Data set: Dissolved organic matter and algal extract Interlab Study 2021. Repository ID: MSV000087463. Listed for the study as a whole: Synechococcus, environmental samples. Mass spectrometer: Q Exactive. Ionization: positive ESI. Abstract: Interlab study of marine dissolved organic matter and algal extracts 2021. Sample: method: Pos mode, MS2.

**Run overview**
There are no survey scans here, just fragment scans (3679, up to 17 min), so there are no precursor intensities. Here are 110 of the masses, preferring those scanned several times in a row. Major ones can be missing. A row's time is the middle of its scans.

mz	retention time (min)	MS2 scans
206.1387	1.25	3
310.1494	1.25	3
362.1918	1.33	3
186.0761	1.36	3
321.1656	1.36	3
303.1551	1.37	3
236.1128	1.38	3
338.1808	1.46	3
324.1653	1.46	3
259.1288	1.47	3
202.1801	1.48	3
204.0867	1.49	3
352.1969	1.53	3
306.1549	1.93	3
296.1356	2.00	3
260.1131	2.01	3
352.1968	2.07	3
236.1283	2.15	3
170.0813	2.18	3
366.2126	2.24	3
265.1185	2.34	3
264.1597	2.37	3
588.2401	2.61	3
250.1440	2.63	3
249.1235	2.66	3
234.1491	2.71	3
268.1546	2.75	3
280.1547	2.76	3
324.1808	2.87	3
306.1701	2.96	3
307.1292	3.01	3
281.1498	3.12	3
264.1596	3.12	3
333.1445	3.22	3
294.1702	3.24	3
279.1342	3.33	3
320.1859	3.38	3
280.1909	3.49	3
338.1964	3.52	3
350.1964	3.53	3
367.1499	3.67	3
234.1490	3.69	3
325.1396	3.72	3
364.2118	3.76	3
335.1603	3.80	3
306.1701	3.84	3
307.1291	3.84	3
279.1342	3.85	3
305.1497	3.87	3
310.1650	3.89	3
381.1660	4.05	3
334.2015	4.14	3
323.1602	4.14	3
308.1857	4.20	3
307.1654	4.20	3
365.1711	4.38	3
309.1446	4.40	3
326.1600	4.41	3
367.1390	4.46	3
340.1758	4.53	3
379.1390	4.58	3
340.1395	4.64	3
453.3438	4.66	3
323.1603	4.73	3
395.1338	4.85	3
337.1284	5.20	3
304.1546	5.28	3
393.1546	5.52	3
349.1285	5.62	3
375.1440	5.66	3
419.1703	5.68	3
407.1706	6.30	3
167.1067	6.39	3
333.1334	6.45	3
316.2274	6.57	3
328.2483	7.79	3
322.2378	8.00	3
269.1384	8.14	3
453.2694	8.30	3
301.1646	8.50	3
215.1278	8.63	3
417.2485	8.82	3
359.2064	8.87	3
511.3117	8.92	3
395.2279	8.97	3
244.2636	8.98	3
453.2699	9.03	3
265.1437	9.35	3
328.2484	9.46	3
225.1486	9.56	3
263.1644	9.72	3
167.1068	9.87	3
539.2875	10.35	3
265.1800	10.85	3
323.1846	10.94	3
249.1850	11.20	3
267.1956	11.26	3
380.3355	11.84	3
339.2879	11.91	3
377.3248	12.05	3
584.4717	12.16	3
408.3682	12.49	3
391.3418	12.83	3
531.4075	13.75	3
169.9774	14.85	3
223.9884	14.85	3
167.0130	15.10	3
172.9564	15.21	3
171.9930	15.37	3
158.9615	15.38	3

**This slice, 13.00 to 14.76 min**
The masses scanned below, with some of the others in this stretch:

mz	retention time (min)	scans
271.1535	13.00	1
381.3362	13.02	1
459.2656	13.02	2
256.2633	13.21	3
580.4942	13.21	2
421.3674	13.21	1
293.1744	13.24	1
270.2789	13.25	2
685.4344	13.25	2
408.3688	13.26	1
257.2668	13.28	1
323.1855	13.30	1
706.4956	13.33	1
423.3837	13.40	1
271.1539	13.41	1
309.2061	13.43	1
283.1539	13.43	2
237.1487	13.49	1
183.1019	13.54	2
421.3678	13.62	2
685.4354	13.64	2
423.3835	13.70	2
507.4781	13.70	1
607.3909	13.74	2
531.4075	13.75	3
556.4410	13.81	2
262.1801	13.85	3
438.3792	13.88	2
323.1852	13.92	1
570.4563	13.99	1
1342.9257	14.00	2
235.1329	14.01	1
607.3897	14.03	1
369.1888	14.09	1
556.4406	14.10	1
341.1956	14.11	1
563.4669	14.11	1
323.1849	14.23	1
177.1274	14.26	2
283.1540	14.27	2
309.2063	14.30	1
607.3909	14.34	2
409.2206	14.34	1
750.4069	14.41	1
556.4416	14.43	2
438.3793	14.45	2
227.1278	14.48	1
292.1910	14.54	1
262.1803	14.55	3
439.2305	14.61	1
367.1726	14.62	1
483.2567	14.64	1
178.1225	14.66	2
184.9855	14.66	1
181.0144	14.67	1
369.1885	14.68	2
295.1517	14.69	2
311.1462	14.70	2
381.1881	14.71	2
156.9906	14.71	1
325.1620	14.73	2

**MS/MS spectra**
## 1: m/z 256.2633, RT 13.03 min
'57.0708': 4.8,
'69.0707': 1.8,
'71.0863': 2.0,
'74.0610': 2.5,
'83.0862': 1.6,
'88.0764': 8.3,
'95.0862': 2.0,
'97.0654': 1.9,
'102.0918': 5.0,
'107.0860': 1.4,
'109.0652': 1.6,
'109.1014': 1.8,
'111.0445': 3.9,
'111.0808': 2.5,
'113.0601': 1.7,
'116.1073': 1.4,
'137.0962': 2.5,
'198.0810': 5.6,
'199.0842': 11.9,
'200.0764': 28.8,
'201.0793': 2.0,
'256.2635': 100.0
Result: Ion formula C16H34NO+; adduct and structure open. This scan alone may not settle the call.

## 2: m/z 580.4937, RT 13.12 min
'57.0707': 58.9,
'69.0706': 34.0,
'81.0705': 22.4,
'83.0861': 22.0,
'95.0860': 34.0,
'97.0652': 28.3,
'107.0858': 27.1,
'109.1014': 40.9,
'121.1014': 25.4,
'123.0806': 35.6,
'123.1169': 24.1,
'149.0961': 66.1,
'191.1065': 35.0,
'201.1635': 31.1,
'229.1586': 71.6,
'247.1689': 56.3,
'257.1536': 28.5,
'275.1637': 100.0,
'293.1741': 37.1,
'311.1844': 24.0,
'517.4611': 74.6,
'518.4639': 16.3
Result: Likely formula C35H62O5 ([M+NH4]+, ion C35H66NO5+).
Annotated peaks:
  m/z 517.4611 C34H61O3+
  m/z 257.1536 C17H21O2+
  m/z 229.1586 C16H21O+
  m/z 201.1635 C15H21+
  m/z 191.1065 C12H15O2+
  m/z 149.0961 C10H13O+
  m/z 123.1169 C9H15+
  m/z 109.1014 C8H13+
  m/z 107.0858 C8H11+
  m/z 97.0652 C6H9O+
  m/z 95.0860 C7H11+
  m/z 83.0861 C6H11+
  m/z 81.0705 C6H9+
  m/z 69.0706 C5H9+
  m/z 57.0707 C4H9+

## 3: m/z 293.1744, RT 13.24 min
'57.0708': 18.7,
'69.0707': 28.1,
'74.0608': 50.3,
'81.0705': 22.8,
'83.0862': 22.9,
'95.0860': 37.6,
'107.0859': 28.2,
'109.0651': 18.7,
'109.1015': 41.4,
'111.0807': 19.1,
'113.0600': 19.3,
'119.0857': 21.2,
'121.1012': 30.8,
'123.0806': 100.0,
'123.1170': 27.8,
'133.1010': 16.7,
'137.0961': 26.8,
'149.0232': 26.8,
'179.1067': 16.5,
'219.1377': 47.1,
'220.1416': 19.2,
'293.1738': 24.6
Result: Likely formula C17H24O4 ([M+H]+, ion C17H25O4+).
Annotated peaks:
  m/z 293.1738 precursor
  m/z 219.1377 C14H19O2+
  m/z 179.1067 C11H15O2+
  m/z 149.0232 C8H5O3+
  m/z 137.0961 C9H13O+
  m/z 123.1170 C9H15+
  m/z 119.0857 C9H11+
  m/z 113.0600 C6H9O2+
  m/z 111.0807 C7H11O+
  m/z 109.1015 C8H13+
  m/z 109.0651 C7H9O+
  m/z 107.0859 C8H11+
  m/z 95.0860 C7H11+
  m/z 83.0862 C6H11+
  m/z 81.0705 C6H9+
  m/z 69.0707 C5H9+
  m/z 57.0708 C4H9+

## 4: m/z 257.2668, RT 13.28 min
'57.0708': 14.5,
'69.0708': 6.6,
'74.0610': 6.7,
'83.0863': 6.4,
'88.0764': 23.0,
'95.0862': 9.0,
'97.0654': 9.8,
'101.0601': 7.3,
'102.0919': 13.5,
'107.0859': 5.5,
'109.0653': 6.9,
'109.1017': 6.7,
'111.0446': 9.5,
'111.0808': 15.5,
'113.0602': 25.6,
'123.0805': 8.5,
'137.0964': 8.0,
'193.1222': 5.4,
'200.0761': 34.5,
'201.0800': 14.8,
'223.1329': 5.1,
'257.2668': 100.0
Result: Ion formula probably C16H34NO+. What was isolated is the M+1 isotope of that ion.

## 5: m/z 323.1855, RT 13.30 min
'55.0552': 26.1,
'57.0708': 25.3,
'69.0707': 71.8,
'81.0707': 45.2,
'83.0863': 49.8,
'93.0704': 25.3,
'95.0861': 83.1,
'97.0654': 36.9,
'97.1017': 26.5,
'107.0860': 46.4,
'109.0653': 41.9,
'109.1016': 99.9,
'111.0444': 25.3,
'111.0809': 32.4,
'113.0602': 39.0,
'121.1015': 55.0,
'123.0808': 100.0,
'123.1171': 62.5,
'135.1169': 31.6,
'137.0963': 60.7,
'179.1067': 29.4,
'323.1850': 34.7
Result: Ion formula probably C18H27O5+. This spectrum alone may not be enough to confirm it.
Annotated peaks:
  m/z 323.1850 precursor
  m/z 179.1067 C11H15O2+
  m/z 137.0963 C9H13O+
  m/z 135.1169 C10H15+
  m/z 123.1171 C9H15+
  m/z 113.0602 C6H9O2+
  m/z 111.0809 C7H11O+
  m/z 111.0444 C6H7O2+
  m/z 109.1016 C8H13+
  m/z 109.0653 C7H9O+
  m/z 107.0860 C8H11+
  m/z 97.1017 C7H13+
  m/z 97.0654 C6H9O+
  m/z 95.0861 C7H11+
  m/z 93.0704 C7H9+
  m/z 83.0863 C6H11+
  m/z 81.0707 C6H9+
  m/z 69.0707 C5H9+
  m/z 57.0708 C4H9+
  m/z 55.0552 C4H7+

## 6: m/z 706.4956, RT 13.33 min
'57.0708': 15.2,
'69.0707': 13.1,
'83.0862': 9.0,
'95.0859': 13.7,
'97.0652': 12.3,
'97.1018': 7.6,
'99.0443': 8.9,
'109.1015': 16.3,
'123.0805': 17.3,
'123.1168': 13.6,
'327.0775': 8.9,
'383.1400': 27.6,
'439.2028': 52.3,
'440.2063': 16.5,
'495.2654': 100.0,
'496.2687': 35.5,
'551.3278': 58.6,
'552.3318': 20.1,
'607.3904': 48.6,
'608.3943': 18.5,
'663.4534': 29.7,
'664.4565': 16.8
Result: Small ions: 123.1168 C9H15+, 109.1015 C8H13+, 99.0443 C5H7O2+, 97.1018 C7H13+, 97.0652 C6H9O+, 95.0859 C7H11+, 83.0862 C6H11+, 69.0707 C5H9+.

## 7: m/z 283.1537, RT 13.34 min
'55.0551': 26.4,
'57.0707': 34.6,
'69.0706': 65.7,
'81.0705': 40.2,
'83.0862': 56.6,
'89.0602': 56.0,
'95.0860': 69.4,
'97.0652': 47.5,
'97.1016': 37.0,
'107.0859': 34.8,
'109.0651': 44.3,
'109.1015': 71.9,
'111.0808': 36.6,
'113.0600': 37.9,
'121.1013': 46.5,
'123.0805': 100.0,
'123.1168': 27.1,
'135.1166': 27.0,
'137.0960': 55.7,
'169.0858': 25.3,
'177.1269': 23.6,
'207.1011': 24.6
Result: Likely formula C15H22O5 ([M+H]+, ion C15H23O5+).
Annotated peaks:
  m/z 169.0858 C9H13O3+
  m/z 137.0960 C9H13O+
  m/z 135.1166 C10H15+
  m/z 123.1168 C9H15+
  m/z 113.0600 C6H9O2+
  m/z 111.0808 C7H11O+
  m/z 109.1015 C8H13+
  m/z 109.0651 C7H9O+
  m/z 107.0859 C8H11+
  m/z 97.1016 C7H13+
  m/z 97.0652 C6H9O+
  m/z 95.0860 C7H11+
  m/z 89.0602 C4H9O2+
  m/z 83.0862 C6H11+
  m/z 81.0705 C6H9+
  m/z 69.0706 C5H9+
  m/z 57.0707 C4H9+
  m/z 55.0551 C4H7+

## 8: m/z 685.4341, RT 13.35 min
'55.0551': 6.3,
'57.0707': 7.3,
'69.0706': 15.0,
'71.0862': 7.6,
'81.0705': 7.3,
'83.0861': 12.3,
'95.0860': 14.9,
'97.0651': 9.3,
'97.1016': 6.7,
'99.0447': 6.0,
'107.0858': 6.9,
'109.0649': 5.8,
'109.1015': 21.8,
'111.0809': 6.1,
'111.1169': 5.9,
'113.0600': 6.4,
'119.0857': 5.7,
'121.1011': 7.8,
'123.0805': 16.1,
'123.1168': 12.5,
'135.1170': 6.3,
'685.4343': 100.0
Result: [M+Na]+ of C42H63O4P, probably Tris(2,4-di-tert-butylphenyl)phosphate, CC(C)(C)c1ccc(OP(=O)(Oc2ccc(C(C)(C)C)cc2C(C)(C)C)Oc2ccc(C(C)(C)C)cc2C(C)(C)C)c(C(C)(C)C)c1. Another ion of the same compound would help confirm this.
Annotated peaks:
  m/z 685.4343 precursor
  m/z 135.1170 C10H15+
  m/z 123.1168 C9H15+
  m/z 119.0857 C9H11+
  m/z 111.1169 C8H15+
  m/z 111.0809 C7H11O+
  m/z 109.1015 C8H13+
  m/z 109.0649 C7H9O+
  m/z 107.0858 C8H11+
  m/z 97.1016 C7H13+
  m/z 97.0651 C6H9O+
  m/z 95.0860 C7H11+
  m/z 83.0861 C6H11+
  m/z 81.0705 C6H9+
  m/z 71.0862 C5H11+
  m/z 69.0706 C5H9+
  m/z 57.0707 C4H9+ (*C(C)(C)C)
  m/z 55.0551 C4H7+

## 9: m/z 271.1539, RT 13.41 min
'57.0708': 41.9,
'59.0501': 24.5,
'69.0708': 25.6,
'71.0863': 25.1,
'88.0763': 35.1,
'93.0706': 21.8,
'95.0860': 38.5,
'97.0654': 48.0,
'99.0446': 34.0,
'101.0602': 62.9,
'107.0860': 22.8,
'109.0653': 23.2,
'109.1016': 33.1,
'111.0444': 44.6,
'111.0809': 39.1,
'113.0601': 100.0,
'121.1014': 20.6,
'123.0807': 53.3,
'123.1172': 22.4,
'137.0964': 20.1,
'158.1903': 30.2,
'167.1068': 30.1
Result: Likely formula C14H22O5 ([M+H]+, ion C14H23O5+).
Annotated peaks:
  m/z 167.1068 C10H15O2+
  m/z 137.0964 C9H13O+
  m/z 123.1172 C9H15+
  m/z 113.0601 C6H9O2+
  m/z 111.0809 C7H11O+
  m/z 111.0444 C6H7O2+
  m/z 109.1016 C8H13+
  m/z 109.0653 C7H9O+
  m/z 107.0860 C8H11+
  m/z 101.0602 C5H9O2+
  m/z 99.0446 C5H7O2+
  m/z 97.0654 C6H9O+
  m/z 95.0860 C7H11+
  m/z 93.0706 C7H9+
  m/z 71.0863 C5H11+
  m/z 69.0708 C5H9+
  m/z 59.0501 C3H7O+
  m/z 57.0708 C4H9+

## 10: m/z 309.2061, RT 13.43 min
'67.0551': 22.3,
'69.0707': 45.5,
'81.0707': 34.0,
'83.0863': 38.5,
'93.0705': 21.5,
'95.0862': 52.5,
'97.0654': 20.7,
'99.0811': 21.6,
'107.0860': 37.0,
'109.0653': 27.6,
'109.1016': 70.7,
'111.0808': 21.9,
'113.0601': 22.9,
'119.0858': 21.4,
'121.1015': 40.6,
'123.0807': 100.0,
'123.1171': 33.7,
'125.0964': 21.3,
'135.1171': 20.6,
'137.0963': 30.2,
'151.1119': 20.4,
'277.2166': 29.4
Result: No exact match. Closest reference: FA 18:3;O ([M+H]+ 295.2268), shifted by +13.9793 (+O -H2). (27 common, 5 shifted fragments) So [M+H]+ of C18H28O4. The scaffold is a hypothesis.
Annotated peaks:
  m/z 151.1119 C10H15O+
  m/z 137.0963 C9H13O+
  m/z 135.1171 C10H15+
  m/z 125.0964 C8H13O+
  m/z 123.1171 C9H15+
  m/z 119.0858 C9H11+
  m/z 113.0601 C6H9O2+
  m/z 111.0808 C7H11O+
  m/z 109.1016 C8H13+
  m/z 109.0653 C7H9O+
  m/z 107.0860 C8H11+
  m/z 99.0811 C6H11O+
  m/z 97.0654 C6H9O+
  m/z 95.0862 C7H11+
  m/z 93.0705 C7H9+
  m/z 83.0863 C6H11+
  m/z 81.0707 C6H9+
  m/z 69.0707 C5H9+
  m/z 67.0551 C5H7+

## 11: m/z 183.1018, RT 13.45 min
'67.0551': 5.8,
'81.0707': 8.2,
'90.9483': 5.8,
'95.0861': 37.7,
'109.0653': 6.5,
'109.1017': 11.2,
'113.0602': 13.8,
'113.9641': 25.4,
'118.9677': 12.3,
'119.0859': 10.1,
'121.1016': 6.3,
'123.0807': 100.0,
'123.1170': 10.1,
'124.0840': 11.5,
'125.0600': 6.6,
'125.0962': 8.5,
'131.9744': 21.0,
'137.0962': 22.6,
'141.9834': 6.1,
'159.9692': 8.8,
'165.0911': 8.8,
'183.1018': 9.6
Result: Likely formula C10H14O3 ([M+H]+, ion C10H15O3+).
Annotated peaks:
  m/z 183.1018 precursor
  m/z 165.0911 C10H13O2+
  m/z 137.0962 C9H13O+
  m/z 125.0962 C8H13O+
  m/z 125.0600 C7H9O2+
  m/z 119.0859 C9H11+
  m/z 113.0602 C6H9O2+
  m/z 109.1017 C8H13+
  m/z 109.0653 C7H9O+
  m/z 95.0861 C7H11+
  m/z 81.0707 C6H9+
  m/z 67.0551 C5H7+

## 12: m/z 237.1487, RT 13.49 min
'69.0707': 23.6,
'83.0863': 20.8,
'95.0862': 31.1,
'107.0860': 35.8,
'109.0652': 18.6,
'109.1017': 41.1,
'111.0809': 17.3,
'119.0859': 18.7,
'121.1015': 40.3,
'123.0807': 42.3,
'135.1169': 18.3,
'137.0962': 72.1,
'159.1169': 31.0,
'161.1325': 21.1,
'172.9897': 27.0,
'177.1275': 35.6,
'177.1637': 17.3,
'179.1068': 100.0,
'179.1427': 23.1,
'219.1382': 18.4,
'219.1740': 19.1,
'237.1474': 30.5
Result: Likely formula C14H20O3 ([M+H]+, ion C14H21O3+).
Chance of each structure for C14H20O3 [M+H]+:
  CC(=O)C=C(C)C12OOC(C=C1C)CC2(C)C 0.14
  none of these 0.86
Annotated peaks:
  m/z 237.1474 precursor
  m/z 219.1382 C14H19O2+
  m/z 179.1427 C12H19O+
  m/z 179.1068 C11H15O2+
  m/z 177.1275 C12H17O+
  m/z 161.1325 C12H17+
  m/z 159.1169 C12H15+
  m/z 137.0962 C9H13O+
  m/z 135.1169 C10H15+
  m/z 119.0859 C9H11+
  m/z 111.0809 C7H11O+
  m/z 109.1017 C8H13+
  m/z 109.0652 C7H9O+
  m/z 107.0860 C8H11+
  m/z 95.0862 C7H11+
  m/z 83.0863 C6H11+
  m/z 69.0707 C5H9+

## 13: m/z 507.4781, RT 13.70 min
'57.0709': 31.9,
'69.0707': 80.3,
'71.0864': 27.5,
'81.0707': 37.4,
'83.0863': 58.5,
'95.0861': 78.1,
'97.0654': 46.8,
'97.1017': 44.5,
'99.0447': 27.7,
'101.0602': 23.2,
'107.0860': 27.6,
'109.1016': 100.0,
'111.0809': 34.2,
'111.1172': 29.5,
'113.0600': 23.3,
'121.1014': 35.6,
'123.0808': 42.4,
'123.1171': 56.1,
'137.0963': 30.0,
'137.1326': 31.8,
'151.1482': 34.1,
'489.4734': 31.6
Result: Ion formula C33H63O3+; adduct and structure open.
Annotated peaks:
  m/z 151.1482 C11H19+
  m/z 137.1326 C10H17+
  m/z 137.0963 C9H13O+
  m/z 123.1171 C9H15+
  m/z 113.0600 C6H9O2+
  m/z 111.1172 C8H15+
  m/z 111.0809 C7H11O+
  m/z 109.1016 C8H13+
  m/z 107.0860 C8H11+
  m/z 101.0602 C5H9O2+
  m/z 99.0447 C5H7O2+
  m/z 97.1017 C7H13+
  m/z 97.0654 C6H9O+
  m/z 95.0861 C7H11+
  m/z 83.0863 C6H11+
  m/z 81.0707 C6H9+
  m/z 71.0864 C5H11+
  m/z 69.0707 C5H9+
  m/z 57.0709 C4H9+

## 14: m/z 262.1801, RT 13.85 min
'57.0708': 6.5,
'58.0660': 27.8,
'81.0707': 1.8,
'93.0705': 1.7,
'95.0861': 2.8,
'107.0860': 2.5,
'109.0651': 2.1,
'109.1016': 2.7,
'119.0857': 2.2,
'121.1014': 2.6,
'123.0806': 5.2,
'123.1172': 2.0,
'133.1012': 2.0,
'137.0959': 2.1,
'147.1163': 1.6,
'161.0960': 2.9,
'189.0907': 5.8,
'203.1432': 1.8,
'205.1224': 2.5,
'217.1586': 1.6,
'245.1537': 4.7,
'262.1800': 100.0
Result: Ion formula C16H24NO2+; adduct and structure open.
Annotated peaks:
  m/z 262.1800 precursor
  m/z 245.1537 C16H21O2+
  m/z 217.1586 C15H21O+
  m/z 205.1224 C13H17O2+
  m/z 203.1432 C14H19O+
  m/z 189.0907 C12H13O2+
  m/z 161.0960 C11H13O+
  m/z 137.0959 C9H13O+
  m/z 123.1172 C9H15+
  m/z 119.0857 C9H11+
  m/z 109.1016 C8H13+
  m/z 109.0651 C7H9O+
  m/z 107.0860 C8H11+
  m/z 95.0861 C7H11+
  m/z 93.0705 C7H9+
  m/z 81.0707 C6H9+
  m/z 58.0660 C3H8N+
  m/z 57.0708 C4H9+

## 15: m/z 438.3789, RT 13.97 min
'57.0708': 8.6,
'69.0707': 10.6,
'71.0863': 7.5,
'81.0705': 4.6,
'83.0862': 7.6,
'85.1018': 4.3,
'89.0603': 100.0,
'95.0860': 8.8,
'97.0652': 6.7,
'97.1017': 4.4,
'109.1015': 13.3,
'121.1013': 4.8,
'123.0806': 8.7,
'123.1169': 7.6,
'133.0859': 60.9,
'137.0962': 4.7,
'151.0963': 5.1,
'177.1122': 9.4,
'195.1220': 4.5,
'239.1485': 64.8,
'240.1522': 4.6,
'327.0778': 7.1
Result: Likely formula C23H48O6 ([M+NH4]+, ion C23H52NO6+). Class: Organooxygen compounds.
Annotated peaks:
  m/z 151.0963 C6H15O4+
  m/z 137.0962 C9H13O+
  m/z 123.1169 C9H15+
  m/z 109.1015 C8H13+
  m/z 97.1017 C7H13+
  m/z 97.0652 C6H9O+
  m/z 95.0860 C7H11+
  m/z 85.1018 C6H13+
  m/z 83.0862 C6H11+
  m/z 81.0705 C6H9+
  m/z 71.0863 C5H11+
  m/z 69.0707 C5H9+
  m/z 57.0708 C4H9+

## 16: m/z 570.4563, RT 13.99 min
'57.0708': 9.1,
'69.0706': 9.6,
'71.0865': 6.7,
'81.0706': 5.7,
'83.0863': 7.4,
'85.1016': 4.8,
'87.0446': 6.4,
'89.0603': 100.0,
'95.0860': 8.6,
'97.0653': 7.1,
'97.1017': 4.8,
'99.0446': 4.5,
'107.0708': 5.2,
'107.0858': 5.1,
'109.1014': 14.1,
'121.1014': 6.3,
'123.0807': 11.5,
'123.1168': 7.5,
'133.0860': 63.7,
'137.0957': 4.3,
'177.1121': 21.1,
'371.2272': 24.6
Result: Likely formula C29H60O9 ([M+NH4]+, ion C29H64NO9+). Class: Organooxygen compounds.
Annotated peaks:
  m/z 371.2272 C16H35O9+
  m/z 177.1121 C8H17O4+
  m/z 137.0957 C9H13O+
  m/z 123.1168 C9H15+
  m/z 109.1014 C8H13+
  m/z 107.0858 C8H11+
  m/z 107.0708 C4H11O3+
  m/z 99.0446 C5H7O2+
  m/z 97.1017 C7H13+
  m/z 97.0653 C6H9O+
  m/z 95.0860 C7H11+
  m/z 89.0603 C4H9O2+
  m/z 87.0446 C4H7O2+
  m/z 85.1016 C6H13+
  m/z 83.0863 C6H11+
  m/z 81.0706 C6H9+
  m/z 71.0865 C5H11+
  m/z 69.0706 C5H9+
  m/z 57.0708 C4H9+

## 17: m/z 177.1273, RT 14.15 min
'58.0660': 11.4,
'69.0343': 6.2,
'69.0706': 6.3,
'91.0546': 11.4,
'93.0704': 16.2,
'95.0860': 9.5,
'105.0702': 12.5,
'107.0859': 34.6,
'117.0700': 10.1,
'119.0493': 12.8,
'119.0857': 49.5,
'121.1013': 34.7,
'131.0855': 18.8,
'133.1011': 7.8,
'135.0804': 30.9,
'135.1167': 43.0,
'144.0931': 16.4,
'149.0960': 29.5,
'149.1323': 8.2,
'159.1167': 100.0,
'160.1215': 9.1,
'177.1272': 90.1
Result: Ion formula C12H17O+; adduct and structure open. May be an in-source fragment.
Annotated peaks:
  m/z 177.1272 precursor
  m/z 159.1167 C12H15+
  m/z 149.1323 C11H17+
  m/z 149.0960 C10H13O+
  m/z 144.0931 C11H12+•
  m/z 135.1167 C10H15+
  m/z 135.0804 C9H11O+
  m/z 131.0855 C10H11+
  m/z 119.0857 C9H11+
  m/z 119.0493 C8H7O+
  m/z 117.0700 C9H9+
  m/z 107.0859 C8H11+
  m/z 105.0702 C8H9+
  m/z 95.0860 C7H11+
  m/z 93.0704 C7H9+
  m/z 91.0546 C7H7+
  m/z 69.0706 C5H9+
  m/z 69.0343 C4H5O+

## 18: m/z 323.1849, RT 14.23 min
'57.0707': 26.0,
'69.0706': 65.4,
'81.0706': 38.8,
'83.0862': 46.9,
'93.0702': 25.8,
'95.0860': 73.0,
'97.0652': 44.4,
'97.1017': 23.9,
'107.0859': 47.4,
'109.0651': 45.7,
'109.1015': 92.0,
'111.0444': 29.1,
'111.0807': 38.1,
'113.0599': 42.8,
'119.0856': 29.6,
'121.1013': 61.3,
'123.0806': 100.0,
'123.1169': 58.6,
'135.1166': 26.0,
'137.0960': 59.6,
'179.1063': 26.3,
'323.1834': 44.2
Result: C18H27O5+ fits the precursor's mass; [M+H]+ of C18H26O5. Structure not assigned.
Annotated peaks:
  m/z 323.1834 precursor
  m/z 179.1063 C11H15O2+
  m/z 137.0960 C9H13O+
  m/z 135.1166 C10H15+
  m/z 123.1169 C9H15+
  m/z 119.0856 C9H11+
  m/z 113.0599 C6H9O2+
  m/z 111.0807 C7H11O+
  m/z 111.0444 C6H7O2+
  m/z 109.1015 C8H13+
  m/z 109.0651 C7H9O+
  m/z 107.0859 C8H11+
  m/z 97.1017 C7H13+
  m/z 97.0652 C6H9O+
  m/z 95.0860 C7H11+
  m/z 93.0702 C7H9+
  m/z 83.0862 C6H11+
  m/z 81.0706 C6H9+
  m/z 69.0706 C5H9+
  m/z 57.0707 C4H9+

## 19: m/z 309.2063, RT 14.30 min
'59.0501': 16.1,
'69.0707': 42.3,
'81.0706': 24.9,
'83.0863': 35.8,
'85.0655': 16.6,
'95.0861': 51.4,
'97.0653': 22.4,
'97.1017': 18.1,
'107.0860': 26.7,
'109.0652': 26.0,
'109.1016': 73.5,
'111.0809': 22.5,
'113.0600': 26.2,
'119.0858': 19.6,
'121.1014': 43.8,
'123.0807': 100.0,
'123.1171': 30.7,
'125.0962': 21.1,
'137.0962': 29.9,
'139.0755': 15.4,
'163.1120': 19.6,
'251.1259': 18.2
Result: Ion formula C18H29O4+; adduct and structure open.
Annotated peaks:
  m/z 163.1120 C11H15O+
  m/z 139.0755 C8H11O2+
  m/z 137.0962 C9H13O+
  m/z 125.0962 C8H13O+
  m/z 123.1171 C9H15+
  m/z 119.0858 C9H11+
  m/z 113.0600 C6H9O2+
  m/z 111.0809 C7H11O+
  m/z 109.1016 C8H13+
  m/z 109.0652 C7H9O+
  m/z 107.0860 C8H11+
  m/z 97.1017 C7H13+
  m/z 97.0653 C6H9O+
  m/z 95.0861 C7H11+
  m/z 85.0655 C5H9O+
  m/z 83.0863 C6H11+
  m/z 81.0706 C6H9+
  m/z 69.0707 C5H9+
  m/z 59.0501 C3H7O+

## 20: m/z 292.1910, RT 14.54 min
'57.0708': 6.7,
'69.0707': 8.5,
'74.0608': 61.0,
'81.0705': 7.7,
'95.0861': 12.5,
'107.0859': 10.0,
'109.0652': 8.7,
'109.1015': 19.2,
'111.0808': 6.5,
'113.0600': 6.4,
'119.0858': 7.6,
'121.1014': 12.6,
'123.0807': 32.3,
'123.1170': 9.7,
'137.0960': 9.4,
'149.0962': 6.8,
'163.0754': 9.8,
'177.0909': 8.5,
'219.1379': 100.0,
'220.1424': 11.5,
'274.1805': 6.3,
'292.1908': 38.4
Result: Ion formula C17H26NO3+; adduct and structure open.
Annotated peaks:
  m/z 292.1908 precursor
  m/z 274.1805 C17H24NO2+
  m/z 219.1379 C14H19O2+
  m/z 177.0909 C11H13O2+
  m/z 163.0754 C10H11O2+
  m/z 149.0962 C10H13O+
  m/z 137.0960 C9H13O+
  m/z 123.1170 C9H15+
  m/z 119.0858 C9H11+
  m/z 113.0600 C6H9O2+
  m/z 111.0808 C7H11O+
  m/z 109.1015 C8H13+
  m/z 109.0652 C7H9O+
  m/z 107.0859 C8H11+
  m/z 95.0861 C7H11+
  m/z 81.0705 C6H9+
  m/z 74.0608 C3H8NO+
  m/z 69.0707 C5H9+
  m/z 57.0708 C4H9+

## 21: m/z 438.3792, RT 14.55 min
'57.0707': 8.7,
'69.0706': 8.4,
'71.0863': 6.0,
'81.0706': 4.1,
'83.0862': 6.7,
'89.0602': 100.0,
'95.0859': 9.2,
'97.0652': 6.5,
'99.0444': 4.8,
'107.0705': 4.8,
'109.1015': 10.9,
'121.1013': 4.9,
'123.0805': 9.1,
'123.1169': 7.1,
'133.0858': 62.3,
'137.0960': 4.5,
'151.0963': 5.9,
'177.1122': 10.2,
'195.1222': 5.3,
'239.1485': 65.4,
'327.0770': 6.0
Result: Likely formula C23H48O6 ([M+NH4]+, ion C23H52NO6+). Class: Organooxygen compounds.
Annotated peaks:
  m/z 151.0963 C6H15O4+
  m/z 137.0960 C9H13O+
  m/z 123.1169 C9H15+
  m/z 109.1015 C8H13+
  m/z 107.0705 C4H11O3+
  m/z 99.0444 C5H7O2+
  m/z 97.0652 C6H9O+
  m/z 95.0859 C7H11+
  m/z 83.0862 C6H11+
  m/z 81.0706 C6H9+
  m/z 71.0863 C5H11+
  m/z 69.0706 C5H9+
  m/z 57.0707 C4H9+

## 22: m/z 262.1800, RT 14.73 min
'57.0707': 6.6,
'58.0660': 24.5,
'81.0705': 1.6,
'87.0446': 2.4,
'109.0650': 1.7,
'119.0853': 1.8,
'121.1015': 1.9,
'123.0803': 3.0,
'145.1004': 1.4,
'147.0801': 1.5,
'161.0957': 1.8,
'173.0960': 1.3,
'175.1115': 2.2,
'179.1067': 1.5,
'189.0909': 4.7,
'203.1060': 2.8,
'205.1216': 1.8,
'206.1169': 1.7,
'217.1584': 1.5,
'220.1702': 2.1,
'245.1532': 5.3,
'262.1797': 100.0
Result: Likely formula C16H23NO2 ([M+H]+, ion C16H24NO2+).
Annotated peaks:
  m/z 262.1797 precursor
  m/z 220.1702 C14H22NO+
  m/z 217.1584 C15H21O+
  m/z 189.0909 C12H13O2+
  m/z 179.1067 C11H15O2+
  m/z 175.1115 C12H15O+
  m/z 173.0960 C12H13O+
  m/z 161.0957 C11H13O+
  m/z 147.0801 C10H11O+
  m/z 119.0853 C9H11+
  m/z 109.0650 C7H9O+
  m/z 87.0446 C4H7O2+
  m/z 81.0705 C6H9+
  m/z 58.0660 C3H8N+
  m/z 57.0707 C4H9+

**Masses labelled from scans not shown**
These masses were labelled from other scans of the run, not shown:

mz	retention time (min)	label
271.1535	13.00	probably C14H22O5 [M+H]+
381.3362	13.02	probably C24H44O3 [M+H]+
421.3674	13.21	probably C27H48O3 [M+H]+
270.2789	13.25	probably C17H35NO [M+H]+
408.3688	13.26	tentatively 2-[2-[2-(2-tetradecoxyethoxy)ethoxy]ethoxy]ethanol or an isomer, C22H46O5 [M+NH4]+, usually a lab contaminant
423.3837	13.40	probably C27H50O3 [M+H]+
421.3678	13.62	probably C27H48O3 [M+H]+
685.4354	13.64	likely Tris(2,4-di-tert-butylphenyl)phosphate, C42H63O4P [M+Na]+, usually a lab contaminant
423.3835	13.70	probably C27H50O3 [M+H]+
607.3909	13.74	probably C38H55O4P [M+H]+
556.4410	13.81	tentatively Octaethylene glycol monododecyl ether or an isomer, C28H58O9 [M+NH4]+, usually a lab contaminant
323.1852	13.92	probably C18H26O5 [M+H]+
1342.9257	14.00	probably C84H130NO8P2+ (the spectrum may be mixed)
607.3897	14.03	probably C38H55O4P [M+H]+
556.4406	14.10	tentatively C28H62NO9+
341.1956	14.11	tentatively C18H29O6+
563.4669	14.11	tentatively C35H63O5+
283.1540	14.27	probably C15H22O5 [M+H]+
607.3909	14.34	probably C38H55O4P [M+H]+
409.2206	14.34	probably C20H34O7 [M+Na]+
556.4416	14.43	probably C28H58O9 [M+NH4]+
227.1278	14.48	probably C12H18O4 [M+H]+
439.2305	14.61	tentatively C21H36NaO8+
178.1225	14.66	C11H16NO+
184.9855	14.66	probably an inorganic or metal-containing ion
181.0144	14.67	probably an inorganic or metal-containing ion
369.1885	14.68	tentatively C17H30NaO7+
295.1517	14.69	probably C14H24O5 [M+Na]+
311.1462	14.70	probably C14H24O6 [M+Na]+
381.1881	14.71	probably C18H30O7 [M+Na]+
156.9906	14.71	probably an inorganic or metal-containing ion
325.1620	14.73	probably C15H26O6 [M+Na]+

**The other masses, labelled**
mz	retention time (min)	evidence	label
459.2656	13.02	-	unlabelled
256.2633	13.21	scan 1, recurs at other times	probably C16H34NO+ (perhaps background, or a peak's tail)
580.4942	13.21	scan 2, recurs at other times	probably C35H62O5 [M+NH4]+ (perhaps background, or a peak's tail)
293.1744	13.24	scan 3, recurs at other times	probably C17H24O4 [M+H]+ (perhaps background, or a peak's tail)
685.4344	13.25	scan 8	likely Tris(2,4-di-tert-butylphenyl)phosphate, C42H63O4P [M+Na]+, usually a lab contaminant
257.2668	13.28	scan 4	perhaps an isotope peak of C16H34NO+
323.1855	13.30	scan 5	tentatively C18H27O5+
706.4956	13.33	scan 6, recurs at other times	unlabelled (perhaps background, or a peak's tail)
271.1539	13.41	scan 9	probably C14H22O5 [M+H]+
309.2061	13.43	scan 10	probably C18H28O4 [M+H]+
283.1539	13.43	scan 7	probably C15H22O5 [M+H]+
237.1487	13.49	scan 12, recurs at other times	probably C14H20O3 [M+H]+ (perhaps background, or a peak's tail)
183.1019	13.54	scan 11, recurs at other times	probably C10H14O3 [M+H]+ (perhaps background, or a peak's tail)
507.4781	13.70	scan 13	C33H63O3+
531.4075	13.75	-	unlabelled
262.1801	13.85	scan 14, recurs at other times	C16H24NO2+ (perhaps background, or a peak's tail)
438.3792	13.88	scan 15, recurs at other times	probably C23H48O6 [M+NH4]+ (perhaps background, or a peak's tail)
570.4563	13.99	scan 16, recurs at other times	probably C29H60O9 [M+NH4]+ (perhaps background, or a peak's tail)
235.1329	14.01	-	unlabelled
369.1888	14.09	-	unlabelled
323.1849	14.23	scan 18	probably C18H26O5 [M+H]+
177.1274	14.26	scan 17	C12H17O+
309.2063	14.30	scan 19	C18H29O4+
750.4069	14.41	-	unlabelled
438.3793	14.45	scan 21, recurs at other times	probably C23H48O6 [M+NH4]+ (perhaps background, or a peak's tail)
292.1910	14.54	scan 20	C17H26NO3+
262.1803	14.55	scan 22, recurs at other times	probably C16H23NO2 [M+H]+ (perhaps background, or a peak's tail)
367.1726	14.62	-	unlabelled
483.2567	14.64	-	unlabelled